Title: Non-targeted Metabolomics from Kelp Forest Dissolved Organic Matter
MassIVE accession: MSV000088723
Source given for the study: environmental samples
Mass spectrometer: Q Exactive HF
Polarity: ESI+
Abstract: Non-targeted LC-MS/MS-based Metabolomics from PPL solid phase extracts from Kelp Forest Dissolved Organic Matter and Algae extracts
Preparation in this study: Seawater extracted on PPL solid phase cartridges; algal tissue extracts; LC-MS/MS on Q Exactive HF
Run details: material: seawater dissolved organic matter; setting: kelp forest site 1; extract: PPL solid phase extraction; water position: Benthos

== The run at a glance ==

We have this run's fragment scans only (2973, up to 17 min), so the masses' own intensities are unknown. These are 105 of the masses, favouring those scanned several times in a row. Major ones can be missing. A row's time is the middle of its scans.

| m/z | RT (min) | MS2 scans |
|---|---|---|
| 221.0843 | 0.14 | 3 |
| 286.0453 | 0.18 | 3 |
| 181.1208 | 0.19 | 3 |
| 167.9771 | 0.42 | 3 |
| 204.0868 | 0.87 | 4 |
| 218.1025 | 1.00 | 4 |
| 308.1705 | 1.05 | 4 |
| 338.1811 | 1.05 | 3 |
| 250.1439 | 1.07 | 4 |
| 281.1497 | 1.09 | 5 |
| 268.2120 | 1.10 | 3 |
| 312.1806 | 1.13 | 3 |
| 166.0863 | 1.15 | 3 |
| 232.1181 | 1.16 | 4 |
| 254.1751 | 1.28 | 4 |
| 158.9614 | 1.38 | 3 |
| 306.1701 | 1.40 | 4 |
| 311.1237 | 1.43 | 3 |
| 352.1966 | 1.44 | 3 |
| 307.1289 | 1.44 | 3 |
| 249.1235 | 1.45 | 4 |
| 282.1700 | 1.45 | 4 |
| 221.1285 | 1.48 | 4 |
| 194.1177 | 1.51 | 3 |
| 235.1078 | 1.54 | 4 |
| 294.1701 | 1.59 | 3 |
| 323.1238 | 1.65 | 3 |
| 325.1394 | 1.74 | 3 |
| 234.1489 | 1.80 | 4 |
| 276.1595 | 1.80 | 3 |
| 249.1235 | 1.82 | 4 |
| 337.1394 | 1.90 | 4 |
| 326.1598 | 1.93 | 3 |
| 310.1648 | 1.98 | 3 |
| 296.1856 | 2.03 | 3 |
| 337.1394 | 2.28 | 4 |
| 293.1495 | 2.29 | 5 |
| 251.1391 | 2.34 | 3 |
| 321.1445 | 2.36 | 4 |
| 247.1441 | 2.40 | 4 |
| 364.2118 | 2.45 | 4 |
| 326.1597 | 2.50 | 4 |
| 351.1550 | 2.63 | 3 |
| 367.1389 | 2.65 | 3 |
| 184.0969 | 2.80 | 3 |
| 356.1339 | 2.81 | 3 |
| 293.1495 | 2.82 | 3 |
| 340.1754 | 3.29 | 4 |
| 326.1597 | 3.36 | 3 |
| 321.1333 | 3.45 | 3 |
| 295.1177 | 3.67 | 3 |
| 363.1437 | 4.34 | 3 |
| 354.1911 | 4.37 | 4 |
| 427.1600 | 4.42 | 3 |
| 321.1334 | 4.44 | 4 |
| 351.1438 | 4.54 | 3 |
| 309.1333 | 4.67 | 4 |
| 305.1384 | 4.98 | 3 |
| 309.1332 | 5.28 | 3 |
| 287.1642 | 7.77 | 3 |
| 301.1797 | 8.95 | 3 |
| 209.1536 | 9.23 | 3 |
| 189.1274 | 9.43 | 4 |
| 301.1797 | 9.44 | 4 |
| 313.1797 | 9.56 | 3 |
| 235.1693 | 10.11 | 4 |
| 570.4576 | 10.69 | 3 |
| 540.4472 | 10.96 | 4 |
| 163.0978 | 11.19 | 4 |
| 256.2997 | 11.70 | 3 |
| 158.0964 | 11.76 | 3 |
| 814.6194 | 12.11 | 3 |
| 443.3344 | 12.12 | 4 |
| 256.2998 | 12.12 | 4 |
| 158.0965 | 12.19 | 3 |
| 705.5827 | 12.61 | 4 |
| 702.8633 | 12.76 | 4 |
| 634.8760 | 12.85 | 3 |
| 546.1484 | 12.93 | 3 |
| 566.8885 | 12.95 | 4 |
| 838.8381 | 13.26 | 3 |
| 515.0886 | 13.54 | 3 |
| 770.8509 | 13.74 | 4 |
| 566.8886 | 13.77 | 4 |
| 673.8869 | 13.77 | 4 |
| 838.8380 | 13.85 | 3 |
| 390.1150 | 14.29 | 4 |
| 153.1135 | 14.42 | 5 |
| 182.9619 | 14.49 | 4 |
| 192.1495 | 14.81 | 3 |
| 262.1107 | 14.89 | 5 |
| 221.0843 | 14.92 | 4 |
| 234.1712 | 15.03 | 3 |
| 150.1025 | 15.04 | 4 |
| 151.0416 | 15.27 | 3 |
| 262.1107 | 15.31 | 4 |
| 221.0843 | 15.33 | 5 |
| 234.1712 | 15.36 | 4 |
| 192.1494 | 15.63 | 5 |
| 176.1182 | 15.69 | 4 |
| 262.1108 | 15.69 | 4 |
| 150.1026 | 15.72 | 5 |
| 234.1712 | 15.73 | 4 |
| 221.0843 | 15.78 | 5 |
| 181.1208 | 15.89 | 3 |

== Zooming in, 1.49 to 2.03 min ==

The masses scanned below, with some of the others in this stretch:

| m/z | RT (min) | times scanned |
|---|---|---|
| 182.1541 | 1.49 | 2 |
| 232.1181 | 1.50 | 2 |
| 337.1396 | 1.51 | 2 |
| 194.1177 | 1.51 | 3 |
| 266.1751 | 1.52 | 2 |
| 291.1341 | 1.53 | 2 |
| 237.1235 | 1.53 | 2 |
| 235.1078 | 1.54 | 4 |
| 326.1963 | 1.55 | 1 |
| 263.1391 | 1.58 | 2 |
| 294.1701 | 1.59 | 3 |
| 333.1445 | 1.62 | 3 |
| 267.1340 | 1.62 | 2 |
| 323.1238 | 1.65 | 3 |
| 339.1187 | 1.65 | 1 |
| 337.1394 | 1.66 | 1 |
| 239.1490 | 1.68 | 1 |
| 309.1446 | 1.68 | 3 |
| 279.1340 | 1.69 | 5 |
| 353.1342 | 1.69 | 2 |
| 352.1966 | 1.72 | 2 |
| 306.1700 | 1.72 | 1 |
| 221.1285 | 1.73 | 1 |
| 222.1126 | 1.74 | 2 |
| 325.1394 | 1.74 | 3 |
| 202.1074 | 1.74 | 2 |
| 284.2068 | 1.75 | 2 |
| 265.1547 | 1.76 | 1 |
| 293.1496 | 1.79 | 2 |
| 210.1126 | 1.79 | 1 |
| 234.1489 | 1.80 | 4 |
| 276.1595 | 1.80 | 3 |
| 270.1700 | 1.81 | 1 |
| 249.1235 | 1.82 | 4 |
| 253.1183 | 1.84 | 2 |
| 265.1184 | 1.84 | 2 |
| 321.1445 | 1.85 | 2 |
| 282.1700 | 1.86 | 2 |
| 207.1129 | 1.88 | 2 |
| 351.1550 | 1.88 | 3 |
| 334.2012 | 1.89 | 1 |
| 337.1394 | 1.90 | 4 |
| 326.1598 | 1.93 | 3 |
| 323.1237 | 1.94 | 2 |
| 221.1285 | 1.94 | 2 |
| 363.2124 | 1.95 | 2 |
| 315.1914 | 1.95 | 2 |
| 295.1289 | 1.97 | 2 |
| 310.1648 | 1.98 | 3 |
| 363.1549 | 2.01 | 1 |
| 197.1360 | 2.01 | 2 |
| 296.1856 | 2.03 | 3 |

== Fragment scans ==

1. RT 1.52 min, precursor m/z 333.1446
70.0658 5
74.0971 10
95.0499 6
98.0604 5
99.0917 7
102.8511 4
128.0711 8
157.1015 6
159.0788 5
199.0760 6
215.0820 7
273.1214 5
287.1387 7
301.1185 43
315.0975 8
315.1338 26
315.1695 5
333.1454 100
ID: Tentative composition C17H21N2O5+. Estimated probability 0.59.
Peak formulas, by exact mass:
  70.0658 C4H8N+
  74.0971 C4H12N+
  95.0499 C6H7O+
  98.0604 C5H8NO+
  99.0917 C5H11N2+
  128.0711 C6H10NO2+
  157.1015 C12H13+ loss of C5H8N2O5
  199.0760 C13H11O2+ loss of C4H10N2O3
  215.0820 C12H11N2O2+ loss of C5H10O3
  301.1185 C16H17N2O4+ loss of CH4O
  333.1454 precursor

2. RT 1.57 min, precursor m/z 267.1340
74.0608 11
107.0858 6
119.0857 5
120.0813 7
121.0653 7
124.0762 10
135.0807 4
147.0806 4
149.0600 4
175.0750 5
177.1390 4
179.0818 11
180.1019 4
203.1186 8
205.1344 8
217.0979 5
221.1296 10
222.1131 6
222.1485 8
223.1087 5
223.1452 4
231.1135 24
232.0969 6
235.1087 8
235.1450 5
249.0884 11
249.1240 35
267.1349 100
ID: Likely formula C13H18N2O4 ([M+H]+, ion C13H19N2O4+). Estimated probability 0.73.
Peak formulas, by exact mass:
  74.0608 C3H8NO+ loss of C10H11NO3
  107.0858 C8H11+ loss of C5H8N2O4
  119.0857 C9H11+ loss of C4H8N2O4
  120.0813 C8H10N+ loss of C5H9NO4
  121.0653 C8H9O+ loss of C5H10N2O3
  124.0762 C7H10NO+ loss of C6H9NO3
  135.0807 C9H11O+ loss of C4H8N2O3
  147.0806 C10H11O+ loss of C3H8N2O3
  149.0600 C9H9O2+ loss of C4H10N2O2
  175.0750 C11H11O2+ loss of C2H8N2O2
  177.1390 C11H17N2+ loss of C2H2O4
  179.0818 C9H11N2O2+ loss of C4H8O2
  180.1019 C10H14NO2+ loss of C3H5NO2
  203.1186 C12H15N2O+ loss of CH2O2 + H2O
  205.1344 C12H17N2O+ loss of CH2O3
  217.0979 C12H13N2O2+
  221.1296 C12H17N2O2+ loss of CH2O2
  222.1131 C12H16NO3+ loss of CH3NO
  223.1087 C11H15N2O3+ loss of C2H4O
  223.1452 C12H19N2O2+ loss of CO2
  231.1135 C13H15N2O2+ loss of 2 H2O
  232.0969 C13H14NO3+ loss of H2O + NH3
  235.1087 C12H15N2O3+ loss of CH4O
  249.1240 C13H17N2O3+ loss of H2O
  267.1349 precursor

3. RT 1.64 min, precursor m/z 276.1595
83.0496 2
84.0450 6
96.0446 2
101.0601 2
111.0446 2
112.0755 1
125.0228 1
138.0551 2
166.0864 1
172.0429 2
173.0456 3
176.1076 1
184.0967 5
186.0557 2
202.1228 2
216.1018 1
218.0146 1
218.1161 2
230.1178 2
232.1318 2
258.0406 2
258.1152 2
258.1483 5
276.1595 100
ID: The ion is C16H22NO3+. Estimated probability 0.93.
Peak formulas, by exact mass:
  83.0496 C5H7O+ loss of C11H15NO2
  84.0450 C4H6NO+ loss of C12H16O2
  96.0446 C5H6NO+ loss of C11H16O2
  101.0601 C5H9O2+ loss of C11H13NO
  111.0446 C6H7O2+ loss of C10H15NO
  112.0755 C6H10NO+ loss of C10H12O2
  125.0228 C6H5O3+ loss of C10H17N
  138.0551 C7H8NO2+ loss of C9H14O
  166.0864 C9H12NO2+ loss of C7H10O
  176.1076 C11H14NO+ loss of C5H8O2
  184.0967 C9H14NO3+ loss of C7H8
  202.1228 C13H16NO+ loss of C3H6O2
  216.1018 C13H14NO2+ loss of C3H8O
  230.1178 C14H16NO2+ loss of C2H6O
  276.1595 precursor

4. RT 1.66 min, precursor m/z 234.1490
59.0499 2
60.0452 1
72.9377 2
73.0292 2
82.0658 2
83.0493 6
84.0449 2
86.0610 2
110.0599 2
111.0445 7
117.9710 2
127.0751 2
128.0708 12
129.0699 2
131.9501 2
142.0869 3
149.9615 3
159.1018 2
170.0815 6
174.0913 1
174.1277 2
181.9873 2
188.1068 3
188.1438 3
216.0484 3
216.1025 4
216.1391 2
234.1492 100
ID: The ion is C14H20NO2+. Estimated probability 0.97.
Peak formulas, by exact mass:
  59.0499 C3H7O+ loss of C11H13NO
  60.0452 C2H6NO+ loss of C12H14O
  73.0292 C3H5O2+ loss of C11H15N
  82.0658 C5H8N+ loss of C9H12O2
  83.0493 C5H7O+ loss of C9H13NO
  84.0449 C4H6NO+ loss of C10H14O
  86.0610 C4H8NO+ loss of C10H12O
  110.0599 C6H8NO+ loss of C8H12O
  111.0445 C6H7O2+ loss of C8H13N
  127.0751 C7H11O2+ loss of C7H9N
  128.0708 C6H10NO2+ loss of C8H10
  129.0699 C10H9+ loss of C4H11NO2
  142.0869 C7H12NO2+ loss of C7H8
  174.0913 C11H12NO+ loss of C3H8O
  174.1277 C12H16N+ loss of C2H4O2
  188.1068 C12H14NO+ loss of C2H6O
  188.1438 C13H18N+ loss of CH2O2
  216.1391 C14H18NO+ loss of H2O
  234.1492 precursor

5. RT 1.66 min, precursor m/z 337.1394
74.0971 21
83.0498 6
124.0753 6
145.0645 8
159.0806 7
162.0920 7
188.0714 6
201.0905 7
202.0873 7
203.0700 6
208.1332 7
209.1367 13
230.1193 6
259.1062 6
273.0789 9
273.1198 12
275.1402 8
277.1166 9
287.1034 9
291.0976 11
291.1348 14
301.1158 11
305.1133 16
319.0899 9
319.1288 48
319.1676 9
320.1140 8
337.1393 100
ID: Likely formula C16H20N2O6 ([M+H]+, ion C16H21N2O6+). Estimated probability 0.78.
Peak formulas, by exact mass:
  74.0971 C4H12N+
  83.0498 C5H7O+
  124.0753 C7H10NO+
  145.0645 C10H9O+ loss of C6H12N2O5
  159.0806 C11H11O+ loss of C5H10N2O5
  162.0920 C10H12NO+ loss of C6H9NO5
  188.0714 C11H10NO2+ loss of C5H11NO4
  202.0873 C12H12NO2+ loss of C4H9NO4
  203.0700 C12H11O3+ loss of C4H10N2O3
  208.1332 C12H18NO2+ loss of C4H3NO4
  259.1062 C11H17NO6+•
  275.1402 C15H19N2O3+ loss of CH2O3
  287.1034 C15H15N2O4+
  291.0976 C14H15N2O5+ loss of C2H6O
  291.1348 C15H19N2O4+ loss of CH2O2
  305.1133 C15H17N2O5+ loss of CH4O
  319.1288 C16H19N2O5+ loss of H2O
  320.1140 C16H18NO6+ loss of NH3
  337.1393 precursor

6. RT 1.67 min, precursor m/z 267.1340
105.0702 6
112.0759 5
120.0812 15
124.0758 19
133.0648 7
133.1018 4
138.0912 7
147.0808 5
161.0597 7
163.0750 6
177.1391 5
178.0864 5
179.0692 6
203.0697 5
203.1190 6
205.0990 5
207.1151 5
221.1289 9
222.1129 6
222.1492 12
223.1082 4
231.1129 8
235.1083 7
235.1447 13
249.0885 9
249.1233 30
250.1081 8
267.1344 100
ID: The ion is C13H19N2O4+. Estimated probability 0.92.
Peak formulas, by exact mass:
  105.0702 C8H9+ loss of C5H10N2O4
  112.0759 C6H10NO+ loss of C7H9NO3
  120.0812 C8H10N+ loss of C5H9NO4
  124.0758 C7H10NO+ loss of C6H9NO3
  133.0648 C9H9O+ loss of C4H10N2O3
  133.1018 C10H13+ loss of C3H6N2O4
  138.0912 C8H12NO+ loss of C5H7NO3
  147.0808 C10H11O+ loss of C3H8N2O3
  161.0597 C10H9O2+ loss of C3H10N2O2
  163.0750 C10H11O2+ loss of C3H8N2O2
  177.1391 C11H17N2+ loss of C2H2O4
  178.0864 C10H12NO2+ loss of C3H7NO2
  203.1190 C12H15N2O+ loss of CH2O2 + H2O
  221.1289 C12H17N2O2+ loss of CH2O2
  222.1129 C12H16NO3+ loss of CH3NO
  223.1082 C11H15N2O3+ loss of C2H4O
  231.1129 C13H15N2O2+ loss of 2 H2O
  235.1083 C12H15N2O3+ loss of CH4O
  249.1233 C13H17N2O3+ loss of H2O
  250.1081 C13H16NO4+ loss of NH3
  267.1344 precursor

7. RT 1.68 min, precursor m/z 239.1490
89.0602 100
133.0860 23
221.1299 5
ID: The ion is C10H23O6+. Estimated probability 1.00. Likely class: Organooxygen compounds. Possibly formed in the source.
Peak formulas, by exact mass:
  89.0602 C4H9O2+ loss of C6H14O4
  133.0860 C6H13O3+ loss of C4H10O3

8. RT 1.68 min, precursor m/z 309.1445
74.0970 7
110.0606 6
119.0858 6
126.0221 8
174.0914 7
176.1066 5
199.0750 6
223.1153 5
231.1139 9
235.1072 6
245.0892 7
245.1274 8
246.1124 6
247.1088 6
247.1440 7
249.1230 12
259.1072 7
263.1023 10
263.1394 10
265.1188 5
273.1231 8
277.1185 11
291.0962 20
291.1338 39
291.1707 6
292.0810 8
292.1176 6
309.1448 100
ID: The ion is C15H21N2O5+. Estimated probability 0.94.
Peak formulas, by exact mass:
  74.0970 C4H12N+
  110.0606 C6H8NO+ loss of C9H13NO4
  119.0858 C9H11+ loss of C6H10N2O5
  174.0914 C11H12NO+ loss of C4H9NO4
  176.1066 C11H14NO+ loss of C4H7NO4
  199.0750 C13H11O2+
  231.1139 C13H15N2O2+ loss of C2H6O3
  246.1124 C14H16NO3+ loss of CH5NO2
  247.1088 C13H15N2O3+ loss of C2H6O2
  247.1440 C14H19N2O2+ loss of CH2O3
  263.1394 C14H19N2O3+ loss of CH2O2
  265.1188 C13H17N2O4+ loss of C2H4O
  277.1185 C14H17N2O4+ loss of CH4O
  291.1338 C15H19N2O4+ loss of H2O
  309.1448 precursor

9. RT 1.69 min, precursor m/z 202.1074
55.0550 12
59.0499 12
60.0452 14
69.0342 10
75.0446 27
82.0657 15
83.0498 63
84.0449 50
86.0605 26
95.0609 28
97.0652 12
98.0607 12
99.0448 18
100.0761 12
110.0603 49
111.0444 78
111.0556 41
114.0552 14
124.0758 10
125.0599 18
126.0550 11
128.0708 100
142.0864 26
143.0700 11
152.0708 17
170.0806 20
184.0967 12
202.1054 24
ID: The ion is C9H16NO4+. Estimated probability 1.00.
Peak formulas, by exact mass:
  55.0550 C4H7+ loss of C5H9NO4
  59.0499 C3H7O+ loss of C6H9NO3
  60.0452 C2H6NO+ loss of C7H10O3
  69.0342 C4H5O+ loss of C5H11NO3
  75.0446 C3H7O2+ loss of C6H9NO2
  82.0657 C5H8N+ loss of C4H8O4
  83.0498 C5H7O+ loss of C4H9NO3
  84.0449 C4H6NO+ loss of C5H10O3
  86.0605 C4H8NO+ loss of C5H8O3
  97.0652 C6H9O+ loss of C3H7NO3
  98.0607 C5H8NO+ loss of C4H8O3
  99.0448 C5H7O2+ loss of C4H9NO2
  100.0761 C5H10NO+ loss of C4H6O3
  110.0603 C6H8NO+ loss of C3H8O3
  111.0444 C6H7O2+ loss of C3H9NO2
  114.0552 C5H8NO2+ loss of C4H8O2
  124.0758 C7H10NO+ loss of C2H6O3
  125.0599 C7H9O2+ loss of C2H7NO2
  126.0550 C6H8NO2+ loss of C3H8O2
  128.0708 C6H10NO2+ loss of C3H6O2
  142.0864 C7H12NO2+ loss of C2H4O2
  143.0700 C7H11O3+ loss of C2H5NO
  152.0708 C8H10NO2+
  184.0967 C9H14NO3+ loss of H2O

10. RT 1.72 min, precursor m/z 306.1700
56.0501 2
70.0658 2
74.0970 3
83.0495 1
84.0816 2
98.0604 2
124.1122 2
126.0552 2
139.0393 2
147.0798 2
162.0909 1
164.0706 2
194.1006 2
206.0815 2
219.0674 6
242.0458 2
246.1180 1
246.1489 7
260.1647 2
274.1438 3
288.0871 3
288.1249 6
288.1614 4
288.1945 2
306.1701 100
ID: The ion is C17H24NO4+. Estimated probability 0.90.
Peak formulas, by exact mass:
  56.0501 C3H6N+
  70.0658 C4H8N+
  74.0970 C4H12N+
  83.0495 C5H7O+
  84.0816 C5H10N+
  98.0604 C5H8NO+
  124.1122 C8H14N+ loss of C9H10O4
  126.0552 C6H8NO2+ loss of C11H16O2
  139.0393 C7H7O3+ loss of C10H17NO
  162.0909 C10H12NO+ loss of C7H12O3
  164.0706 C9H10NO2+ loss of C8H14O2
  206.0815 C11H12NO3+ loss of C6H12O
  246.1489 C15H20NO2+ loss of C2H4O2
  260.1647 C16H22NO2+ loss of CH2O2
  274.1438 C16H20NO3+ loss of CH4O
  306.1701 precursor

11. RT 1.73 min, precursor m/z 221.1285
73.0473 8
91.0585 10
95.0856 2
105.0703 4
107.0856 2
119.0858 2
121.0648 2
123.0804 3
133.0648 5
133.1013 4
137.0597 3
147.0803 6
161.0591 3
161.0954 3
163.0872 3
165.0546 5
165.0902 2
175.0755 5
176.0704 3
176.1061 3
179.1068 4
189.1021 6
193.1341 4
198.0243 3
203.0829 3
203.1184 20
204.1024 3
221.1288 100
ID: The ion is C12H17N2O2+. Estimated probability 0.98.
Peak formulas, by exact mass:
  95.0856 C7H11+ loss of C5H6N2O2
  105.0703 C8H9+ loss of C4H8N2O2
  107.0856 C8H11+ loss of C4H6N2O2
  119.0858 C9H11+ loss of C3H6N2O2
  121.0648 C8H9O+ loss of C4H8N2O
  123.0804 C8H11O+ loss of C4H6N2O
  133.0648 C9H9O+ loss of C3H8N2O
  133.1013 C10H13+ loss of C2H4N2O2
  137.0597 C8H9O2+ loss of C4H8N2
  147.0803 C10H11O+ loss of C2H6N2O
  163.0872 C9H11N2O+ loss of C3H6O
  175.0755 C11H11O2+ loss of CH6N2
  176.0704 C10H10NO2+ loss of C2H7N
  179.1068 C11H15O2+ loss of CH2N2
  189.1021 C11H13N2O+ loss of CH4O
  193.1341 C11H17N2O+ loss of CO
  203.1184 C12H15N2O+ loss of H2O
  204.1024 C12H14NO2+ loss of NH3
  221.1288 precursor

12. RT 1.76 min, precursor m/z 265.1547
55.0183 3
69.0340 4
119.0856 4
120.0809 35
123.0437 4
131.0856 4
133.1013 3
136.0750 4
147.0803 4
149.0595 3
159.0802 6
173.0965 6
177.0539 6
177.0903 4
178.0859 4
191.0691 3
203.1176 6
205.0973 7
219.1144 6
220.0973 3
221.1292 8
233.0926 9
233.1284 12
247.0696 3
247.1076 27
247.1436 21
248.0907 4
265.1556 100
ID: Tentative composition C14H21N2O3+. Estimated probability 0.59.
Peak formulas, by exact mass:
  55.0183 C3H3O+
  69.0340 C4H5O+ loss of C10H16N2O2
  119.0856 C9H11+ loss of C5H10N2O3
  120.0809 C8H10N+ loss of C6H11NO3
  123.0437 C7H7O2+ loss of C7H14N2O
  131.0856 C10H11+ loss of C4H10N2O3
  133.1013 C10H13+ loss of C4H8N2O3
  147.0803 C10H11O+ loss of C4H10N2O2
  149.0595 C9H9O2+ loss of C5H12N2O
  159.0802 C11H11O+ loss of C3H10N2O2
  173.0965 C12H13O+ loss of C2H8N2O2
  178.0859 C10H12NO2+ loss of C4H9NO
  203.1176 C12H15N2O+ loss of C2H6O2
  205.0973 C11H13N2O2+ loss of C3H8O
  220.0973 C12H14NO3+ loss of C2H7N
  221.1292 C12H17N2O2+ loss of C2H4O
  233.1284 C13H17N2O2+ loss of CH4O
  265.1556 precursor

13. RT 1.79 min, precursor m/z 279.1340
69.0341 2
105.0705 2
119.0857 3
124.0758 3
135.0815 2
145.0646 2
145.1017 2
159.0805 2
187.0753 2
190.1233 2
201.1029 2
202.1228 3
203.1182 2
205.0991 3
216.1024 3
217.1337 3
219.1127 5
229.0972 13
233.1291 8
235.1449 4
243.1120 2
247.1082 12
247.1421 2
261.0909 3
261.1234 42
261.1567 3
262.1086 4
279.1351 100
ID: The ion is C14H19N2O4+. Estimated probability 0.95.
Peak formulas, by exact mass:
  69.0341 C4H5O+
  105.0705 C8H9+ loss of C6H10N2O4
  119.0857 C9H11+ loss of C5H8N2O4
  124.0758 C7H10NO+ loss of C7H9NO3
  135.0815 C9H11O+ loss of C5H8N2O3
  145.0646 C10H9O+ loss of C4H10N2O3
  145.1017 C11H13+ loss of C3H6N2O4
  159.0805 C11H11O+ loss of C3H8N2O3
  187.0753 C12H11O2+ loss of C2H8N2O2
  190.1233 C12H16NO+ loss of C2H3NO3
  201.1029 C12H13N2O+ loss of C2H6O3
  202.1228 C13H16NO+ loss of CH3NO3
  203.1182 C12H15N2O+ loss of C2H4O3
  216.1024 C13H14NO2+ loss of CH5NO2
  217.1337 C13H17N2O+ loss of CH2O3
  219.1127 C12H15N2O2+ loss of C2H4O2
  229.0972 C13H13N2O2+
  233.1291 C13H17N2O2+ loss of CH2O2
  235.1449 C13H19N2O2+ loss of CO2
  247.1082 C13H15N2O3+ loss of CH4O
  261.1234 C14H17N2O3+ loss of H2O
  262.1086 C14H16NO4+ loss of NH3
  279.1351 precursor

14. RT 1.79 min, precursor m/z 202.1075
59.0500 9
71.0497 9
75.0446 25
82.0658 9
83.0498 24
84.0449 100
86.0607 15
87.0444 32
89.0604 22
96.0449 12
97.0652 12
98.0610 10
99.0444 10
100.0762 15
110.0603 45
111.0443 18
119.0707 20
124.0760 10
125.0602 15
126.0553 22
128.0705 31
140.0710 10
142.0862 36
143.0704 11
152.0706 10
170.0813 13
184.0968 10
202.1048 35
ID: The ion is C9H16NO4+. Estimated probability 1.00.
Peak formulas, by exact mass:
  59.0500 C3H7O+ loss of C6H9NO3
  71.0497 C4H7O+ loss of C5H9NO3
  75.0446 C3H7O2+ loss of C6H9NO2
  82.0658 C5H8N+ loss of C4H8O4
  83.0498 C5H7O+ loss of C4H9NO3
  84.0449 C4H6NO+ loss of C5H10O3
  86.0607 C4H8NO+ loss of C5H8O3
  87.0444 C4H7O2+ loss of C5H9NO2
  89.0604 C4H9O2+ loss of C5H7NO2
  96.0449 C5H6NO+ loss of C4H10O3
  97.0652 C6H9O+ loss of C3H7NO3
  98.0610 C5H8NO+ loss of C4H8O3
  99.0444 C5H7O2+ loss of C4H9NO2
  100.0762 C5H10NO+ loss of C4H6O3
  110.0603 C6H8NO+ loss of C3H8O3
  111.0443 C6H7O2+ loss of C3H9NO2
  119.0707 C5H11O3+ loss of C4H5NO
  124.0760 C7H10NO+ loss of C2H6O3
  125.0602 C7H9O2+ loss of C2H7NO2
  126.0553 C6H8NO2+ loss of C3H8O2
  128.0705 C6H10NO2+ loss of C3H6O2
  140.0710 C7H10NO2+ loss of C2H6O2
  142.0862 C7H12NO2+ loss of C2H4O2
  143.0704 C7H11O3+ loss of C2H5NO
  152.0706 C8H10NO2+
  170.0813 C8H12NO3+ loss of CH4O
  184.0968 C9H14NO3+ loss of H2O

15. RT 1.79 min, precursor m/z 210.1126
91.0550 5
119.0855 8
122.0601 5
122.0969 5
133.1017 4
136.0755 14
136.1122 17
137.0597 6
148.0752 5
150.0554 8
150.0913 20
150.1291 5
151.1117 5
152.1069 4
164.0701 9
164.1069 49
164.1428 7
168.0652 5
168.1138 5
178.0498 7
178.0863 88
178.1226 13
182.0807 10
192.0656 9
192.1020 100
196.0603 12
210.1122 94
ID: Likely formula C11H15NO3 ([M+H]+, ion C11H16NO3+). Estimated probability 0.89.
Peak formulas, by exact mass:
  91.0550 C7H7+ loss of C4H9NO3
  119.0855 C9H11+ loss of C2H5NO3
  122.0601 C7H8NO+ loss of C4H8O2
  122.0969 C8H12N+ loss of C3H4O3
  133.1017 C10H13+ loss of CH3NO3
  136.0755 C8H10NO+ loss of C3H6O2
  136.1122 C9H14N+ loss of C2H2O3
  137.0597 C8H9O2+ loss of C3H7NO
  148.0752 C9H10NO+ loss of C2H6O2
  150.0554 C8H8NO2+ loss of C3H8O
  150.0913 C9H12NO+ loss of C2H4O2
  151.1117 C10H15O+ loss of CHNO2
  152.1069 C9H14NO+ loss of C2H2O2
  164.0701 C9H10NO2+ loss of C2H6O
  164.1069 C10H14NO+ loss of CH2O2
  168.0652 C8H10NO3+ loss of C3H6
  178.0863 C10H12NO2+ loss of CH4O
  192.1020 C11H14NO2+ loss of H2O
  210.1122 precursor

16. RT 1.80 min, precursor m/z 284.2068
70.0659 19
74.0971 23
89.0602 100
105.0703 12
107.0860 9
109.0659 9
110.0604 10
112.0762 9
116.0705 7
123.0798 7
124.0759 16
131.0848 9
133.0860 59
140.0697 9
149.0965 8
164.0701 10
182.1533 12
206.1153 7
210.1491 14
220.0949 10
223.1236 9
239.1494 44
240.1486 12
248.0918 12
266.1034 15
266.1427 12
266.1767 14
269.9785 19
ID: Tentative composition C12H30NO6+. Estimated probability 0.82.
Peak formulas, by exact mass:
  89.0602 C4H9O2+
  105.0703 C8H9+
  107.0860 C8H11+
  109.0659 C7H9O+
  133.0860 C6H13O3+
  149.0965 C10H13O+
  239.1494 C10H23O6+ loss of C2H7N

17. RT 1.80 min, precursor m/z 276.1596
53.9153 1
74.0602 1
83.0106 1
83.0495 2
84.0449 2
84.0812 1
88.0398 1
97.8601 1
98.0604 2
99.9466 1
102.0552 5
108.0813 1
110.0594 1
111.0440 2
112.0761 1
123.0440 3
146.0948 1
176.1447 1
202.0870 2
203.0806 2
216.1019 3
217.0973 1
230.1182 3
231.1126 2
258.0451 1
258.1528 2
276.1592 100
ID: Tentative composition C16H22NO3+. Estimated probability 0.56.
Peak formulas, by exact mass:
  74.0602 C3H8NO+
  83.0495 C5H7O+ loss of C11H15NO2
  84.0449 C4H6NO+ loss of C12H16O2
  84.0812 C5H10N+ loss of C11H12O3
  88.0398 C3H6NO2+ loss of C13H16O
  98.0604 C5H8NO+ loss of C11H14O2
  102.0552 C4H8NO2+ loss of C12H14O
  108.0813 C7H10N+ loss of C9H12O3
  110.0594 C6H8NO+ loss of C10H14O2
  111.0440 C6H7O2+ loss of C10H15NO
  112.0761 C6H10NO+ loss of C10H12O2
  123.0440 C7H7O2+ loss of C9H15NO
  176.1447 C12H18N+ loss of C4H4O3
  202.0870 C12H12NO2+ loss of C4H10O
  216.1019 C13H14NO2+ loss of C3H8O
  230.1182 C14H16NO2+ loss of C2H6O
  276.1592 precursor

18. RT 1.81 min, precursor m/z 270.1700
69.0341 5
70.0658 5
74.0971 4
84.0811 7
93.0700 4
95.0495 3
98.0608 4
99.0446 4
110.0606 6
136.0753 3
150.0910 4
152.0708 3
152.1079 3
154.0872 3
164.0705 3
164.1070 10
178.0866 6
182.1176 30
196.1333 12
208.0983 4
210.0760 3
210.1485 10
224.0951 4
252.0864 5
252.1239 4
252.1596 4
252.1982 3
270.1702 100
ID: The ion is C14H24NO4+. Estimated probability 0.96.
Peak formulas, by exact mass:
  69.0341 C4H5O+
  70.0658 C4H8N+
  74.0971 C4H12N+ loss of C10H12O4
  84.0811 C5H10N+ loss of C9H14O4
  93.0700 C7H9+ loss of C7H15NO4
  95.0495 C6H7O+ loss of C8H17NO3
  98.0608 C5H8NO+ loss of C9H16O3
  99.0446 C5H7O2+ loss of C9H17NO2
  110.0606 C6H8NO+ loss of C8H16O3
  136.0753 C8H10NO+ loss of C6H14O3
  150.0910 C9H12NO+ loss of C5H12O3
  152.0708 C8H10NO2+ loss of C6H14O2
  152.1079 C9H14NO+ loss of C5H10O3
  154.0872 C8H12NO2+ loss of C6H12O2
  164.1070 C10H14NO+ loss of C4H10O3
  182.1176 C10H16NO2+ loss of C4H8O2
  196.1333 C11H18NO2+ loss of C3H6O2
  208.0983 C11H14NO3+
  210.1485 C12H20NO2+ loss of C2H4O2
  252.1596 C14H22NO3+ loss of H2O
  270.1702 precursor

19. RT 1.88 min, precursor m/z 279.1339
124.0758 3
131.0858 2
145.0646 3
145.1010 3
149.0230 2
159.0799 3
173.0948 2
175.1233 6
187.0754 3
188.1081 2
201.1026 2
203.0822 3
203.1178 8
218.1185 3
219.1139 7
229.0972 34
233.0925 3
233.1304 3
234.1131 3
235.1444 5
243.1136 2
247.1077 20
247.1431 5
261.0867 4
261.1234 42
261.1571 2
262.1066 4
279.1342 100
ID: The ion is C14H19N2O4+. Estimated probability 0.95.
Peak formulas, by exact mass:
  124.0758 C7H10NO+ loss of C7H9NO3
  131.0858 C10H11+ loss of C4H8N2O4
  145.0646 C10H9O+ loss of C4H10N2O3
  145.1010 C11H13+ loss of C3H6N2O4
  149.0230 C8H5O3+ loss of C6H14N2O
  159.0799 C11H11O+ loss of C3H8N2O3
  175.1233 C11H15N2+ loss of C3H4O4
  187.0754 C12H11O2+ loss of C2H8N2O2
  188.1081 C12H14NO+ loss of C2H5NO3
  201.1026 C12H13N2O+ loss of C2H6O3
  203.0822 C11H11N2O2+ loss of C3H8O2
  203.1178 C12H15N2O+ loss of C2H4O3
  218.1185 C13H16NO2+ loss of CH3NO2
  219.1139 C12H15N2O2+ loss of C2H4O2
  229.0972 C13H13N2O2+
  233.0925 C12H13N2O3+ loss of C2H6O
  234.1131 C13H16NO3+ loss of CH3NO
  235.1444 C13H19N2O2+ loss of CO2
  243.1136 C14H15N2O2+ loss of 2 H2O
  247.1077 C13H15N2O3+ loss of CH4O
  261.1234 C14H17N2O3+ loss of H2O
  279.1342 precursor

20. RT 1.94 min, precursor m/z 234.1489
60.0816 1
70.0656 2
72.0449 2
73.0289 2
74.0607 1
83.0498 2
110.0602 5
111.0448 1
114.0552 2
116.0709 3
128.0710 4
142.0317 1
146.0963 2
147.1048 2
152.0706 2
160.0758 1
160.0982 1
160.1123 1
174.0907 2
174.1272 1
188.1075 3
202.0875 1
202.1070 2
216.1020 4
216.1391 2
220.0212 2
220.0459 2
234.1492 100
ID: The ion is C14H20NO2+. Estimated probability 0.98.
Peak formulas, by exact mass:
  60.0816 C3H10N+ loss of C11H10O2
  70.0656 C4H8N+ loss of C10H12O2
  72.0449 C3H6NO+ loss of C11H14O
  73.0289 C3H5O2+ loss of C11H15N
  74.0607 C3H8NO+ loss of C11H12O
  83.0498 C5H7O+ loss of C9H13NO
  110.0602 C6H8NO+ loss of C8H12O
  111.0448 C6H7O2+ loss of C8H13N
  114.0552 C5H8NO2+ loss of C9H12
  116.0709 C5H10NO2+ loss of C9H10
  128.0710 C6H10NO2+ loss of C8H10
  146.0963 C10H12N+ loss of C4H8O2
  147.1048 C10H13N+•
  152.0706 C8H10NO2+ loss of C6H10
  160.0758 C10H10NO+ loss of C4H10O
  160.1123 C11H14N+ loss of C3H6O2
  174.1272 C12H16N+ loss of C2H4O2
  188.1075 C12H14NO+ loss of C2H6O
  216.1391 C14H18NO+ loss of H2O
  234.1492 precursor

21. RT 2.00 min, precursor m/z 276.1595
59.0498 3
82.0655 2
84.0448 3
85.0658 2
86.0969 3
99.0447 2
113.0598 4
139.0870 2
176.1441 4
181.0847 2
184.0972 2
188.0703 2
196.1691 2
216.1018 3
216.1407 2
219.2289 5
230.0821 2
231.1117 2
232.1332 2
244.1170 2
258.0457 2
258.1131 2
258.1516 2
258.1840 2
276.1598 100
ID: Tentative composition C16H22NO3+. Estimated probability 0.68.
Peak formulas, by exact mass:
  59.0498 C3H7O+
  82.0655 C5H8N+ loss of C11H14O3
  84.0448 C4H6NO+ loss of C12H16O2
  85.0658 C5H9O+ loss of C11H13NO2
  86.0969 C5H12N+ loss of C11H10O3
  99.0447 C5H7O2+ loss of C11H15NO
  113.0598 C6H9O2+ loss of C10H13NO
  176.1441 C12H18N+ loss of C4H4O3
  184.0972 C9H14NO3+ loss of C7H8
  188.0703 C11H10NO2+ loss of C5H12O
  216.1018 C13H14NO2+ loss of C3H8O
  232.1332 C14H18NO2+ loss of C2H4O
  276.1598 precursor

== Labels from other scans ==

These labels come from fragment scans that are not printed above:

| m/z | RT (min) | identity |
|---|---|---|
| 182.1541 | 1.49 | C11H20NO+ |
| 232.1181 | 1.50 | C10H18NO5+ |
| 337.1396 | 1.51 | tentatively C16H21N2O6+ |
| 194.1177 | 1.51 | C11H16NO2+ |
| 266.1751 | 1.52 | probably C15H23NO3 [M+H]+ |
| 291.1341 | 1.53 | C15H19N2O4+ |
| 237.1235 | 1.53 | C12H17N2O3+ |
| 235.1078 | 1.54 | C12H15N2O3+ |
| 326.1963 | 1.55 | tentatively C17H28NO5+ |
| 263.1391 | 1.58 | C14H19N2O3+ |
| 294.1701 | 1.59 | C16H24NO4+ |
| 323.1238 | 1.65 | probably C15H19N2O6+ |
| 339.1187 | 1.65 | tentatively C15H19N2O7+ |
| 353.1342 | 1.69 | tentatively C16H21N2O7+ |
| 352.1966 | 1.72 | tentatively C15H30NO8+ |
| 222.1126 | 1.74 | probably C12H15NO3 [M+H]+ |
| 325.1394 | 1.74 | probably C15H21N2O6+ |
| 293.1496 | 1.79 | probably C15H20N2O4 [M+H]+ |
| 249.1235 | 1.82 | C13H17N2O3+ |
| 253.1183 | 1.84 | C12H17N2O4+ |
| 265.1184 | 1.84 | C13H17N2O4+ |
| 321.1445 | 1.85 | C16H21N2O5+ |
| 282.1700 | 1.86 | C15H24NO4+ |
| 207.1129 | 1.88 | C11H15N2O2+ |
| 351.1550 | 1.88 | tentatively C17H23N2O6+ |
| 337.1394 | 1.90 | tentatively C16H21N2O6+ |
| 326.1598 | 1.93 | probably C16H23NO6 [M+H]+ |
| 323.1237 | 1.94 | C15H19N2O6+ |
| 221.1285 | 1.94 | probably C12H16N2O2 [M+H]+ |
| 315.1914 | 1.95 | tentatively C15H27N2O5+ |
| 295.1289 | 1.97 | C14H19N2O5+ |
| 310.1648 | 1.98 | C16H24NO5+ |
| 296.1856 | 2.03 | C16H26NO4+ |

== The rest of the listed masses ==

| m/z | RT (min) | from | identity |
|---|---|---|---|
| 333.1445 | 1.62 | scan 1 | tentatively C17H21N2O5+ |
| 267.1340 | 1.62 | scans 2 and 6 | probably C13H18N2O4 [M+H]+ |
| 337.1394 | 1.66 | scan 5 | probably C16H20N2O6 [M+H]+ |
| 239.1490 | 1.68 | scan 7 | C10H23O6+ |
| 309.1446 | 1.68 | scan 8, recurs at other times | C15H21N2O5+ (perhaps background, or a peak's tail) |
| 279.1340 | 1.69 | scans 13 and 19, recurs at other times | C14H19N2O4+ (perhaps background, or a peak's tail) |
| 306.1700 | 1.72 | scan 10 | C17H24NO4+ |
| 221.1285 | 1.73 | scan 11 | C12H17N2O2+ |
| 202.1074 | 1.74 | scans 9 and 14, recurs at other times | C9H16NO4+ (perhaps background, or a peak's tail) |
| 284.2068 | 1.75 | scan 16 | tentatively C12H30NO6+, in a PEG-type series, so probably a contaminant |
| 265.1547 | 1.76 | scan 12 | tentatively C14H21N2O3+ |
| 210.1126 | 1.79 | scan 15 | probably C11H15NO3 [M+H]+ |
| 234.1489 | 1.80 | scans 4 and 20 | C14H20NO2+ |
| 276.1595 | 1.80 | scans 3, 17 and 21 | C16H22NO3+ |
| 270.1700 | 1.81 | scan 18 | C14H24NO4+ |
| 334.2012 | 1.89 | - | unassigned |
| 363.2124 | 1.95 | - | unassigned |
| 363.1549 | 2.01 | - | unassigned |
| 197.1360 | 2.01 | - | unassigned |